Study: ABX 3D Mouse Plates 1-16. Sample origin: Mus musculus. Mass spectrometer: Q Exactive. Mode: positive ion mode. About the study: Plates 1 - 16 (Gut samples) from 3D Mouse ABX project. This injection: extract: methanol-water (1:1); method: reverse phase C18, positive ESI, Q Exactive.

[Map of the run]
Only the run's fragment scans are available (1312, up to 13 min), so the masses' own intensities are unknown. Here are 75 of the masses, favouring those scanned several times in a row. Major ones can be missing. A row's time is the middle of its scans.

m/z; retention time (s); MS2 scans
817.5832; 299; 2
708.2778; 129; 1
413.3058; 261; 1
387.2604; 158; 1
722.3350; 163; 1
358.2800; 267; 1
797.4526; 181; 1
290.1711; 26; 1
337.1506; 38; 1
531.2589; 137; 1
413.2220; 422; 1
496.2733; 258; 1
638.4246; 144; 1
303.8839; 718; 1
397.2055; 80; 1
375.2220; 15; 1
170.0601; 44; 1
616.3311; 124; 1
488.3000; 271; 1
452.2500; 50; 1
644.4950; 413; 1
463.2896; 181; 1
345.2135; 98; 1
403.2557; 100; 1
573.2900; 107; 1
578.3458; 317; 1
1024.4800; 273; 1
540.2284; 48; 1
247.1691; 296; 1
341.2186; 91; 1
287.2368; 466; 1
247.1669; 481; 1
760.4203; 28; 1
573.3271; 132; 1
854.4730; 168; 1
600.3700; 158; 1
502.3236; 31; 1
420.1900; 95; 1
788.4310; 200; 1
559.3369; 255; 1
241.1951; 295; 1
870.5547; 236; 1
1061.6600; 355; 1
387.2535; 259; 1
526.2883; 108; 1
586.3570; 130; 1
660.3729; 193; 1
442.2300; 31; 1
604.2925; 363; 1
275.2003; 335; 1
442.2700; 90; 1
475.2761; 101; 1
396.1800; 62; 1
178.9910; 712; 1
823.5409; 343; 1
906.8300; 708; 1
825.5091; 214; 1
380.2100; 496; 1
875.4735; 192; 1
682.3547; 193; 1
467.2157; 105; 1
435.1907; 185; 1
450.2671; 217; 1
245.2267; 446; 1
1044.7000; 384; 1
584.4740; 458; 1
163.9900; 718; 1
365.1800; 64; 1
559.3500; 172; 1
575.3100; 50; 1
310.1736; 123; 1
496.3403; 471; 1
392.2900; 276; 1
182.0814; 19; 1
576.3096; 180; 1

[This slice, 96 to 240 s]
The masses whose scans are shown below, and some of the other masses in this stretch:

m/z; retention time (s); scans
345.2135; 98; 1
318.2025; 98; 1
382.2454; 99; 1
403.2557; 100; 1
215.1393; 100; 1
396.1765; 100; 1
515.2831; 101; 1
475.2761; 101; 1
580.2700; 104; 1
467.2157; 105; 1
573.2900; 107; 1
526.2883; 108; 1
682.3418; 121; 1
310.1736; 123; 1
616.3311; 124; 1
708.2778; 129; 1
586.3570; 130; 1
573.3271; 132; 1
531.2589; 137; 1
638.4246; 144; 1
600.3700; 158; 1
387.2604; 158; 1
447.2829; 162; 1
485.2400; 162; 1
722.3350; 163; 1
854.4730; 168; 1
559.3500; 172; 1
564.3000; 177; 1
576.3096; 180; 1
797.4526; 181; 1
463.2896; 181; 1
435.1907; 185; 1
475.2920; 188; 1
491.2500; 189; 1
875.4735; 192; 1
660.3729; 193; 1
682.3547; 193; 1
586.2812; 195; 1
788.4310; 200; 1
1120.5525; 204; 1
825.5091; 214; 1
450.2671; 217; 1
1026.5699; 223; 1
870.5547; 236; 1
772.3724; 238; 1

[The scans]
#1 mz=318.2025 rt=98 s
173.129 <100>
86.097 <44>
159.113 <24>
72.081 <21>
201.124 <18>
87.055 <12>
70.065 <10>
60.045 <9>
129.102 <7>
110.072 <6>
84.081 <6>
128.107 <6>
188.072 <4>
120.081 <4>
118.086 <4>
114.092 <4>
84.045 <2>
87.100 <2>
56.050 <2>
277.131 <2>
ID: Likely formula C14H27N3O5 ([M+H]+, ion C14H28N3O5+). Estimated probability 0.96. Likely class: Carboxylic acids and derivatives.
Structure candidates for C14H27N3O5 [M+H]+, most likely first: Ser-Val-Ile, CCC(C)C(NC(=O)C(NC(=O)C(N)CO)C(C)C)C(=O)O (0.20); Ser-Val-Leu, CC(C)CC(NC(=O)C(NC(=O)C(N)CO)C(C)C)C(=O)O (0.15); Ser-Leu-Val, CC(C)CC(NC(=O)C(N)CO)C(=O)NC(C(=O)O)C(C)C (0.07); other (0.58)
Peaks: 60.045: C2H6NO+; 70.065: C4H8N+; 72.081: C4H10N+; 84.081: C5H10N+; 86.097: C5H12N+; 87.055: C3H7N2O+; 110.072: C5H8N3+; 120.081: C8H10N+; 128.107: C7H14NO+; 159.113: C7H15N2O2+; 173.129: C8H17N2O2+; 201.124: C9H17N2O3+

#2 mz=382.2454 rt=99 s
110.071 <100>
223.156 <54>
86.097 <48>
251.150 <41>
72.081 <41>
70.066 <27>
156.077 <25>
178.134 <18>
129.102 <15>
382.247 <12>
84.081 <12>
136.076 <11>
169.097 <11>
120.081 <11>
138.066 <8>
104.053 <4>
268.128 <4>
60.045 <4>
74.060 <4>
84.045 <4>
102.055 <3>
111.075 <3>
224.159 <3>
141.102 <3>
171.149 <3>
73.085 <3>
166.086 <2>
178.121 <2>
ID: Tentatively CCC(C)C(NC(=O)C(Cc1cnc[nH]1)NC(=O)C(N)CC(C)C)C(=O)O or a related isomer (C18H31N5O4, [M+H]+). Estimated probability 0.52. Likely class: Polypeptides.
Peaks: 70.066: C4H8N+; 72.081: C4H10N+; 84.081: C5H10N+; 86.097: C5H12N+; 110.071: C5H8N3+; 120.081: C8H10N+; 136.076: C8H10NO+; 138.066: C6H8N3O+; 156.077: C6H10N3O2+; 169.097: C8H13N2O2+; 178.134: C10H16N3+; 223.156: C11H19N4O+; 251.150: C12H19N4O2+; 268.128: C12H18N3O4+; 382.247: C18H32N5O4+ (precursor)

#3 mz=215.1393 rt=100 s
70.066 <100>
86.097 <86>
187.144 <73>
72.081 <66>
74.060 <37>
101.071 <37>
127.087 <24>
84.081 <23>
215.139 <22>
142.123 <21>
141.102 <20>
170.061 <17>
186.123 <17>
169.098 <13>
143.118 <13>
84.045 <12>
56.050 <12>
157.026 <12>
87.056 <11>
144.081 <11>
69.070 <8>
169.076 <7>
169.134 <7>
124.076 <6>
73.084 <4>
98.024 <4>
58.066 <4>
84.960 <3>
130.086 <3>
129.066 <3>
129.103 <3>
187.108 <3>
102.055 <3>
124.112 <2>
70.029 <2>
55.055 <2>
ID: Likely formula C10H18N2O3 ([M+H]+, ion C10H19N2O3+). Estimated probability 0.87.
Structure candidates for C10H18N2O3 [M+H]+, most likely first: CC(C)CC1NC(=O)C(C(C)O)NC1=O (0.12); 3-butan-2-yl-6-(1-hydroxyethyl)piperazine-2,5-dione, CCC(C)C1NC(=O)C(C(C)O)NC1=O (in silico) (0.05); other (0.83)
Peaks: 56.050: C3H6N+; 69.070: C5H9+; 70.066: C4H8N+; 72.081: C4H10N+; 74.060: C3H8NO+; 84.045: C4H6NO+; 84.081: C5H10N+; 86.097: C5H12N+; 87.056: C3H7N2O+; 101.071: C4H9N2O+; 124.076: C7H10NO+ (loss of C3H9NO2); 127.087: C6H11N2O+ (loss of C4H8O2); 141.102: C7H13N2O+ (loss of C3H6O2); 142.123: C8H16NO+ (loss of C2H3NO2); 143.118: C7H15N2O+ (loss of C3H4O2); 144.081: C10H10N+; 169.098: C8H13N2O2+ (loss of C2H6O); 169.134: C9H17N2O+ (loss of CH2O2); 187.144: C9H19N2O2+ (loss of CO); 215.139: C10H19N2O3+ (precursor)

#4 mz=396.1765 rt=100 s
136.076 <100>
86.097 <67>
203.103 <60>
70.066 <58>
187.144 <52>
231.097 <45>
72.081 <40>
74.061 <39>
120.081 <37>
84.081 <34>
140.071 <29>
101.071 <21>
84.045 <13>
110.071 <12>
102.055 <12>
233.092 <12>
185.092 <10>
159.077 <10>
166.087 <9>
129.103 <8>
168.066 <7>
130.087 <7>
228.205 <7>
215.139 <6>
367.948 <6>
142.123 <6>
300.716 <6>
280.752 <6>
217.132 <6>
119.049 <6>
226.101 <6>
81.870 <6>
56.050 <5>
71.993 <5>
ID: Tentatively Thr-Glu-Phe, CC(O)C(N)C(=O)NC(CCC(=O)O)C(=O)NC(Cc1ccccc1)C(=O)O or a related isomer (C18H25N3O7, [M+H]+). Estimated probability 0.52.
Peaks: 56.050: C3H6N+; 70.066: C4H8N+; 72.081: C4H10N+; 74.061: C3H8NO+; 84.045: C4H6NO+; 84.081: C5H10N+; 86.097: C5H12N+; 101.071: C4H9N2O+; 102.055: C4H8NO2+; 110.071: C5H8N3+; 119.049: C8H7O+; 120.081: C8H10N+; 130.087: C6H12NO2+; 136.076: C8H10NO+; 140.071: C7H10NO2+; 142.123: C8H16NO+; 159.077: C6H11N2O3+; 166.087: C9H12NO2+; 168.066: C8H10NO3+; 185.092: C8H13N2O3+; 187.144: C9H19N2O2+; 203.103: C8H15N2O4+; 215.139: C10H19N2O3+; 231.097: C9H15N2O5+; 233.092: C12H13N2O3+

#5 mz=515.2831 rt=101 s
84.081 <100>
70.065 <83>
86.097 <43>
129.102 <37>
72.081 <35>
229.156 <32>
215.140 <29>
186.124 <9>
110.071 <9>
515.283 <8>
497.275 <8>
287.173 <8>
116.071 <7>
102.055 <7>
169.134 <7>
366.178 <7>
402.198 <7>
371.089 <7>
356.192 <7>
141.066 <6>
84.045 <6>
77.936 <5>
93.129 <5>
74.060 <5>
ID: Ion formula probably C22H39N6O8+. This ion alone may not settle the call. Estimated probability 0.59.
Peaks: 70.065: C4H8N+; 72.081: C4H10N+; 74.060: C3H8NO+; 84.045: C4H6NO+; 84.081: C5H10N+; 86.097: C5H12N+; 102.055: C4H8NO2+; 110.071: C5H8N3+; 116.071: C5H10NO2+; 141.066: C6H9N2O2+; 169.134: C9H17N2O+; 186.124: C8H16N3O2+; 215.140: C10H19N2O3+; 229.156: C11H21N2O3+; 366.178: C16H24N5O5+; 402.198: C16H28N5O7+; 497.275: C22H37N6O7+ (loss of H2O); 515.283: C22H39N6O8+ (precursor)

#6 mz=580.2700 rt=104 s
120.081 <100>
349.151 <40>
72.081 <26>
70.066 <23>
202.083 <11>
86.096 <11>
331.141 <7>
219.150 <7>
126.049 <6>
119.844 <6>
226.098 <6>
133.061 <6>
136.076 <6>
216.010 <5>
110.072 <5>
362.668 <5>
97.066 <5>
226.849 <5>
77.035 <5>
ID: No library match. No confident formula. Low-mass fragments fit 136.076 C8H10NO+, 120.081 C8H10N+, 86.096 C5H12N+, 72.081 C4H10N+, 70.066 C4H8N+. Often a marker: 120.081 (phenylalanine immonium), 70.066 (proline immonium); isomers are possible.

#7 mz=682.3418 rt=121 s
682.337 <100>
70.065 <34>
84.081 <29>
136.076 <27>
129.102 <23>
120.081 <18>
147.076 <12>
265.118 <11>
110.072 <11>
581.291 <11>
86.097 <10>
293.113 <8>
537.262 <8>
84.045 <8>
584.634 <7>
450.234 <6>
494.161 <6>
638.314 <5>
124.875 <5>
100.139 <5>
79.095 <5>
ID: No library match. No confident formula. Low-mass fragments fit 147.076 C5H11N2O3+, 136.076 C8H10NO+, 120.081 C8H10N+, 110.072 C5H8N3+, 86.097 C5H12N+, 84.081 C5H10N+, 84.045 C4H6NO+, 70.065 C4H8N+. Often a marker: 136.076 (tyrosine immonium), 120.081 (phenylalanine immonium), 110.072 (histidine immonium); isomers are possible.

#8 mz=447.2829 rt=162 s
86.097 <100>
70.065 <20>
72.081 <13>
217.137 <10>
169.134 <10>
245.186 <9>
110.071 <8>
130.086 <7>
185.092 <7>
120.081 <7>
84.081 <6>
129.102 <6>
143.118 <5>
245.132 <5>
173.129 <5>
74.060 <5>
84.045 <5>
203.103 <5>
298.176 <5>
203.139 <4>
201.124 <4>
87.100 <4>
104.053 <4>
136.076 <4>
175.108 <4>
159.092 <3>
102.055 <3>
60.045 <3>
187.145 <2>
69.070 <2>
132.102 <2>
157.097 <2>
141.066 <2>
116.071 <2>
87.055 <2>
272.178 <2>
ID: Likely formula C20H38N4O7 ([M+H]+, ion C20H39N4O7+). Estimated probability 0.84.
Peaks: 70.065: C4H8N+; 72.081: C4H10N+; 74.060: C3H8NO+; 84.045: C4H6NO+; 84.081: C5H10N+; 86.097: C5H12N+; 110.071: C5H8N3+; 120.081: C8H10N+; 130.086: C6H12NO2+; 143.118: C7H15N2O+; 169.134: C9H17N2O+; 173.129: C8H17N2O2+; 185.092: C8H13N2O3+; 201.124: C9H17N2O3+; 203.103: C8H15N2O4+; 203.139: C9H19N2O3+; 245.186: C12H25N2O3+; 298.176: C14H24N3O4+

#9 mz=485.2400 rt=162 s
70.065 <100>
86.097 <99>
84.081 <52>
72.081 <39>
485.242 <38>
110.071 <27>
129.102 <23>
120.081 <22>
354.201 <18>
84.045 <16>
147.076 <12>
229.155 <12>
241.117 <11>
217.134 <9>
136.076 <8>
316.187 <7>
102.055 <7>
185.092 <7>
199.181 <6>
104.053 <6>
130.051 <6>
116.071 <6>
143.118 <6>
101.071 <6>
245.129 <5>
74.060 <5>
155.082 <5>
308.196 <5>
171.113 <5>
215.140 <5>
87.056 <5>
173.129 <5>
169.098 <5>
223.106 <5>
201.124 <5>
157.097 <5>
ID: Appears at about the same time as scan 8, and together they fit one molecule, C20H38N4O7, as [M+H]+ there and [M+K]+ here. Without that clue: Ion formula probably C23H34N4NaO6+. This ion alone may not settle the call. Estimated probability 0.53.
Peaks: 70.065: C4H8N+; 72.081: C4H10N+; 74.060: C3H8NO+; 84.045: C4H6NO+; 84.081: C5H10N+; 86.097: C5H12N+; 87.056: C3H7N2O+; 101.071: C4H9N2O+; 102.055: C4H8NO2+; 110.071: C5H8N3+; 116.071: C5H10NO2+; 120.081: C8H10N+; 130.051: C5H8NO3+; 136.076: C8H10NO+; 143.118: C7H15N2O+; 147.076: C5H11N2O3+; 155.082: C7H11N2O2+; 157.097: C7H13N2O2+; 169.098: C8H13N2O2+; 171.113: C8H15N2O2+; 173.129: C8H17N2O2+; 185.092: C8H13N2O3+; 199.181: C11H23N2O+; 201.124: C9H17N2O3+; 217.134: C13H17N2O+; 223.106: C9H16N2NaO3+; 229.155: C11H21N2O3+; 241.117: C9H18N2NaO4+; 308.196: C14H27N3NaO3+; 316.187: C14H26N3O5+; 354.201: C15H29N3NaO5+; 485.242: C23H34N4NaO6+ (precursor)

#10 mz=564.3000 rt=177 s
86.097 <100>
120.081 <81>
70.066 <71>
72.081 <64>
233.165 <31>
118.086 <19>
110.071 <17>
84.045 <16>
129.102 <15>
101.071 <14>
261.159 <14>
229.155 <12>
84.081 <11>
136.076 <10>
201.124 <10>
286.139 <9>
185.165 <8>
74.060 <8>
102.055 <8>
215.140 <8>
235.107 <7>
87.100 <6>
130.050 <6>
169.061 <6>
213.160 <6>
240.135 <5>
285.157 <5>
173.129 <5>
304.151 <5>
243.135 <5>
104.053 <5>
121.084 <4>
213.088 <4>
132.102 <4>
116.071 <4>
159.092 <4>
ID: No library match. No confident formula. Low-mass fragments fit 169.061 C7H9N2O3+, 136.076 C8H10NO+, 130.050 C5H8NO3+, 120.081 C8H10N+, 118.086 C5H12NO2+, 110.071 C5H8N3+, 102.055 C4H8NO2+, 101.071 C4H9N2O+, 86.097 C5H12N+, 84.081 C5H10N+, 84.045 C4H6NO+, 74.060 C3H8NO+, 72.081 C4H10N+, 70.066 C4H8N+. Often a marker: 120.081 (phenylalanine immonium), 110.071 (histidine immonium), 86.097 (leucine or isoleucine immonium); isomers are possible.

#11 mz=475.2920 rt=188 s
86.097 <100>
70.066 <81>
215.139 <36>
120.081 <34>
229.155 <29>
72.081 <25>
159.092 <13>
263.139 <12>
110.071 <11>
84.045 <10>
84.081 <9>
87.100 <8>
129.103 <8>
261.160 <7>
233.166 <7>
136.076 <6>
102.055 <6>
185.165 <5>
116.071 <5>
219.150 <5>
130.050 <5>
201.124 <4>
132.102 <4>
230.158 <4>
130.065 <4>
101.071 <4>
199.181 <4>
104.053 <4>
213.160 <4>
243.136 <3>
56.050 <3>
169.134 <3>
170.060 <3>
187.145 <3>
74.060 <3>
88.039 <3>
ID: Ion formula probably C25H39N4O5+. This spectrum alone may not be enough to confirm it. Estimated probability 0.72.
Peaks: 70.066: C4H8N+; 72.081: C4H10N+; 84.045: C4H6NO+; 84.081: C5H10N+; 86.097: C5H12N+; 102.055: C4H8NO2+; 110.071: C5H8N3+; 116.071: C5H10NO2+; 120.081: C8H10N+; 130.050: C5H8NO3+; 132.102: C6H14NO2+; 136.076: C8H10NO+; 159.092: C10H11N2+; 185.165: C10H21N2O+; 201.124: C9H17N2O3+; 215.139: C10H19N2O3+; 219.150: C13H19N2O+; 229.155: C11H21N2O3+; 233.166: C14H21N2O+; 261.160: C15H21N2O2+; 263.139: C14H19N2O3+

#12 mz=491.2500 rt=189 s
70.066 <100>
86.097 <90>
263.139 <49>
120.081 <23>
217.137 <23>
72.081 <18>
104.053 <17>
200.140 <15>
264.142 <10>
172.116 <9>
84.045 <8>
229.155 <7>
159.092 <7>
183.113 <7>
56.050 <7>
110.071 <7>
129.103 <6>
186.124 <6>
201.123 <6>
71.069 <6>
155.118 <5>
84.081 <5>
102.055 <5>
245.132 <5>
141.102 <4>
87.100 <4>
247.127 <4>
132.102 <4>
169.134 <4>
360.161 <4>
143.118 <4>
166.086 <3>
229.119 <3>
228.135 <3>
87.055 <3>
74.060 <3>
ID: Likely formula C24H34N4O7 ([M+H]+, ion C24H35N4O7+). Estimated probability 0.84.
Structure candidates for C24H34N4O7 [M+H]+, most likely first: CCC(C)C(NC(=O)C(N)CC(=O)O)C(=O)N1CCCC1C(=O)NC(Cc1ccccc1)C(=O)O (0.07); CC(C)CC(N)C(=O)NC(CC(=O)O)C(=O)N1CCCC1C(=O)NC(Cc1ccccc1)C(=O)O (in silico) (0.03); other (0.90)
Peaks: 56.050: C3H6N+; 70.066: C4H8N+; 72.081: C4H10N+; 84.045: C4H6NO+; 84.081: C5H10N+; 86.097: C5H12N+; 102.055: C4H8NO2+; 110.071: C5H8N3+; 120.081: C8H10N+; 141.102: C7H13N2O+; 155.118: C8H15N2O+; 159.092: C10H11N2+; 183.113: C9H15N2O2+; 186.124: C8H16N3O2+; 200.140: C9H18N3O2+; 201.123: C9H17N2O3+; 229.155: C11H21N2O3+; 245.132: C19H17+; 263.139: C14H19N2O3+

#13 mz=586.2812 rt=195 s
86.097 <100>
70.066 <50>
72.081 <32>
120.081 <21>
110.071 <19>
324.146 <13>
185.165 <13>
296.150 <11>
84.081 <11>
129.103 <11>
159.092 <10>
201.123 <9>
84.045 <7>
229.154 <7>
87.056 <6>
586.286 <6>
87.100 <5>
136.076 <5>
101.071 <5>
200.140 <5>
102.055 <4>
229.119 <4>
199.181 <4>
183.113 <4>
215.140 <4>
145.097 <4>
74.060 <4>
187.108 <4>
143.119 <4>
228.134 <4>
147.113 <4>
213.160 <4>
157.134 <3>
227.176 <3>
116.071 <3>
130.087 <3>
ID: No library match. No confident formula. Low-mass fragments fit 159.092 C10H11N2+, 120.081 C8H10N+, 110.071 C5H8N3+, 87.056 C3H7N2O+, 86.097 C5H12N+, 84.081 C5H10N+, 84.045 C4H6NO+, 72.081 C4H10N+, 70.066 C4H8N+. Often a marker: 120.081 (phenylalanine immonium), 110.071 (histidine immonium), 86.097 (leucine or isoleucine immonium); isomers are possible.

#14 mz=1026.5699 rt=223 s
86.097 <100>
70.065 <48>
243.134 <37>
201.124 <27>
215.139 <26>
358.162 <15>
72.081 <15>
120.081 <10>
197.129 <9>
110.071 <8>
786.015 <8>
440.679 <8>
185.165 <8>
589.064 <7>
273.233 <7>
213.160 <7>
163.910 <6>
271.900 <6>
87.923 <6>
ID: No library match. No confident formula. Low-mass fragments fit 120.081 C8H10N+, 110.071 C5H8N3+, 86.097 C5H12N+, 72.081 C4H10N+, 70.065 C4H8N+. Often a marker: 86.097 (leucine or isoleucine immonium), 70.065 (proline immonium); isomers are possible.

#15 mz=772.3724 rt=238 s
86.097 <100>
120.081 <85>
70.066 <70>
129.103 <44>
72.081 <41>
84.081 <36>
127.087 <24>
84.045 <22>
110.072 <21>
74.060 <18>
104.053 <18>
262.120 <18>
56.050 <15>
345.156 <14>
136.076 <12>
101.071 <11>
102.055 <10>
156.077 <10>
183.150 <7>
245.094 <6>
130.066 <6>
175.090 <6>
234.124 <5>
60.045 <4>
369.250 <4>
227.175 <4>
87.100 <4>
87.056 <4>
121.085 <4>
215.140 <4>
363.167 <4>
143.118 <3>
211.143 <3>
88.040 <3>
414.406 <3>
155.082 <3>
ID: Likely formula C37H53N7O9S ([M+H]+, ion C37H54N7O9S+). A better scan would help confirm this. Estimated probability 0.82.
Peaks: 56.050: C3H6N+; 60.045: C2H6NO+; 70.066: C4H8N+; 72.081: C4H10N+; 74.060: C3H8NO+; 84.045: C4H6NO+; 84.081: C5H10N+; 86.097: C5H12N+; 101.071: C4H9N2O+; 102.055: C4H8NO2+; 104.053: C4H10NS+; 110.072: C5H8N3+; 120.081: C8H10N+; 127.087: C6H11N2O+; 130.066: C9H8N+; 136.076: C8H10NO+; 156.077: C6H10N3O2+; 175.090: C7H15N2OS+; 183.150: C10H19N2O+; 227.175: C12H23N2O2+; 234.124: C12H16N3O2+; 262.120: C13H16N3O3+

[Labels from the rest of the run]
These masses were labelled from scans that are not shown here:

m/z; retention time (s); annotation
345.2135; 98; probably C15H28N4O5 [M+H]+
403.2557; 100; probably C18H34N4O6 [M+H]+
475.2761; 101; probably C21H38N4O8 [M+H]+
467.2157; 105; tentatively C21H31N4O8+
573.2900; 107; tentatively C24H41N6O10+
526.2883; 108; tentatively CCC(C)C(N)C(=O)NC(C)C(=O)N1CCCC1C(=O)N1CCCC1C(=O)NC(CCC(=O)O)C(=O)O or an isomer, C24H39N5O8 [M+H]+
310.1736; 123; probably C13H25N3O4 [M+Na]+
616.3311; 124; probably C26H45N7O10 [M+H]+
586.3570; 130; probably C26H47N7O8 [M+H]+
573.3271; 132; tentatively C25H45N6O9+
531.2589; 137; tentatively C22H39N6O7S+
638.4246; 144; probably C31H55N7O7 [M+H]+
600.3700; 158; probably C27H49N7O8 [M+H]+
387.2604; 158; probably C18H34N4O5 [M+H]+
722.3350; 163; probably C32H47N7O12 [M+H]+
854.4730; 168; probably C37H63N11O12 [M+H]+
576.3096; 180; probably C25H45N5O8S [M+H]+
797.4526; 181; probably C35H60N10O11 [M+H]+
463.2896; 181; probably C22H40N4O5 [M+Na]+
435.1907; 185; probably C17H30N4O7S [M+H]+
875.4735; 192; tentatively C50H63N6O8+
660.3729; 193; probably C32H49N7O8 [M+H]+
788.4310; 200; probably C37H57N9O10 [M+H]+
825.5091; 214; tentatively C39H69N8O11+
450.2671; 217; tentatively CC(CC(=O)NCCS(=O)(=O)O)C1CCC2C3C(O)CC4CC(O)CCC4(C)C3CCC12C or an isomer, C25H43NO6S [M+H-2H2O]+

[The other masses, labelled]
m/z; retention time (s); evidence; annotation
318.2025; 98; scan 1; probably C14H27N3O5 [M+H]+
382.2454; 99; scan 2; tentatively CCC(C)C(NC(=O)C(Cc1cnc[nH]1)NC(=O)C(N)CC(C)C)C(=O)O or an isomer, C18H31N5O4 [M+H]+
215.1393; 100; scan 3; probably C10H18N2O3 [M+H]+
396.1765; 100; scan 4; tentatively Thr-Glu-Phe or an isomer, C18H25N3O7 [M+H]+
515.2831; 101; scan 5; tentatively C22H39N6O8+
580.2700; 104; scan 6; unknown
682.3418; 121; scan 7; unknown
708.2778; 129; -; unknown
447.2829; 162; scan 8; probably C20H38N4O7 [M+H]+
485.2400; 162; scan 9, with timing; tentatively C23H34N4NaO6+, though it may just be [M+K]+ of the molecule that gives 447.2829 (C20H38N4O7)
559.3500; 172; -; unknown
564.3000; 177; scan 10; unknown
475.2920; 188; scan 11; tentatively C25H39N4O5+
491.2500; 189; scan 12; probably C24H34N4O7 [M+H]+
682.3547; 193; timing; probably [M+Na]+ of the molecule that gives 660.3729 (C32H49N7O8)
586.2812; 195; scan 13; unknown
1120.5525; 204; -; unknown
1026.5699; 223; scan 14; unknown
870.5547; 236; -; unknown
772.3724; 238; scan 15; probably C37H53N7O9S [M+H]+

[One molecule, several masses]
- At 193 s, 2 masses probably come from one molecule, C32H49N7O8: 660.3729 [M+H]+ and 682.3547 [M+Na]+.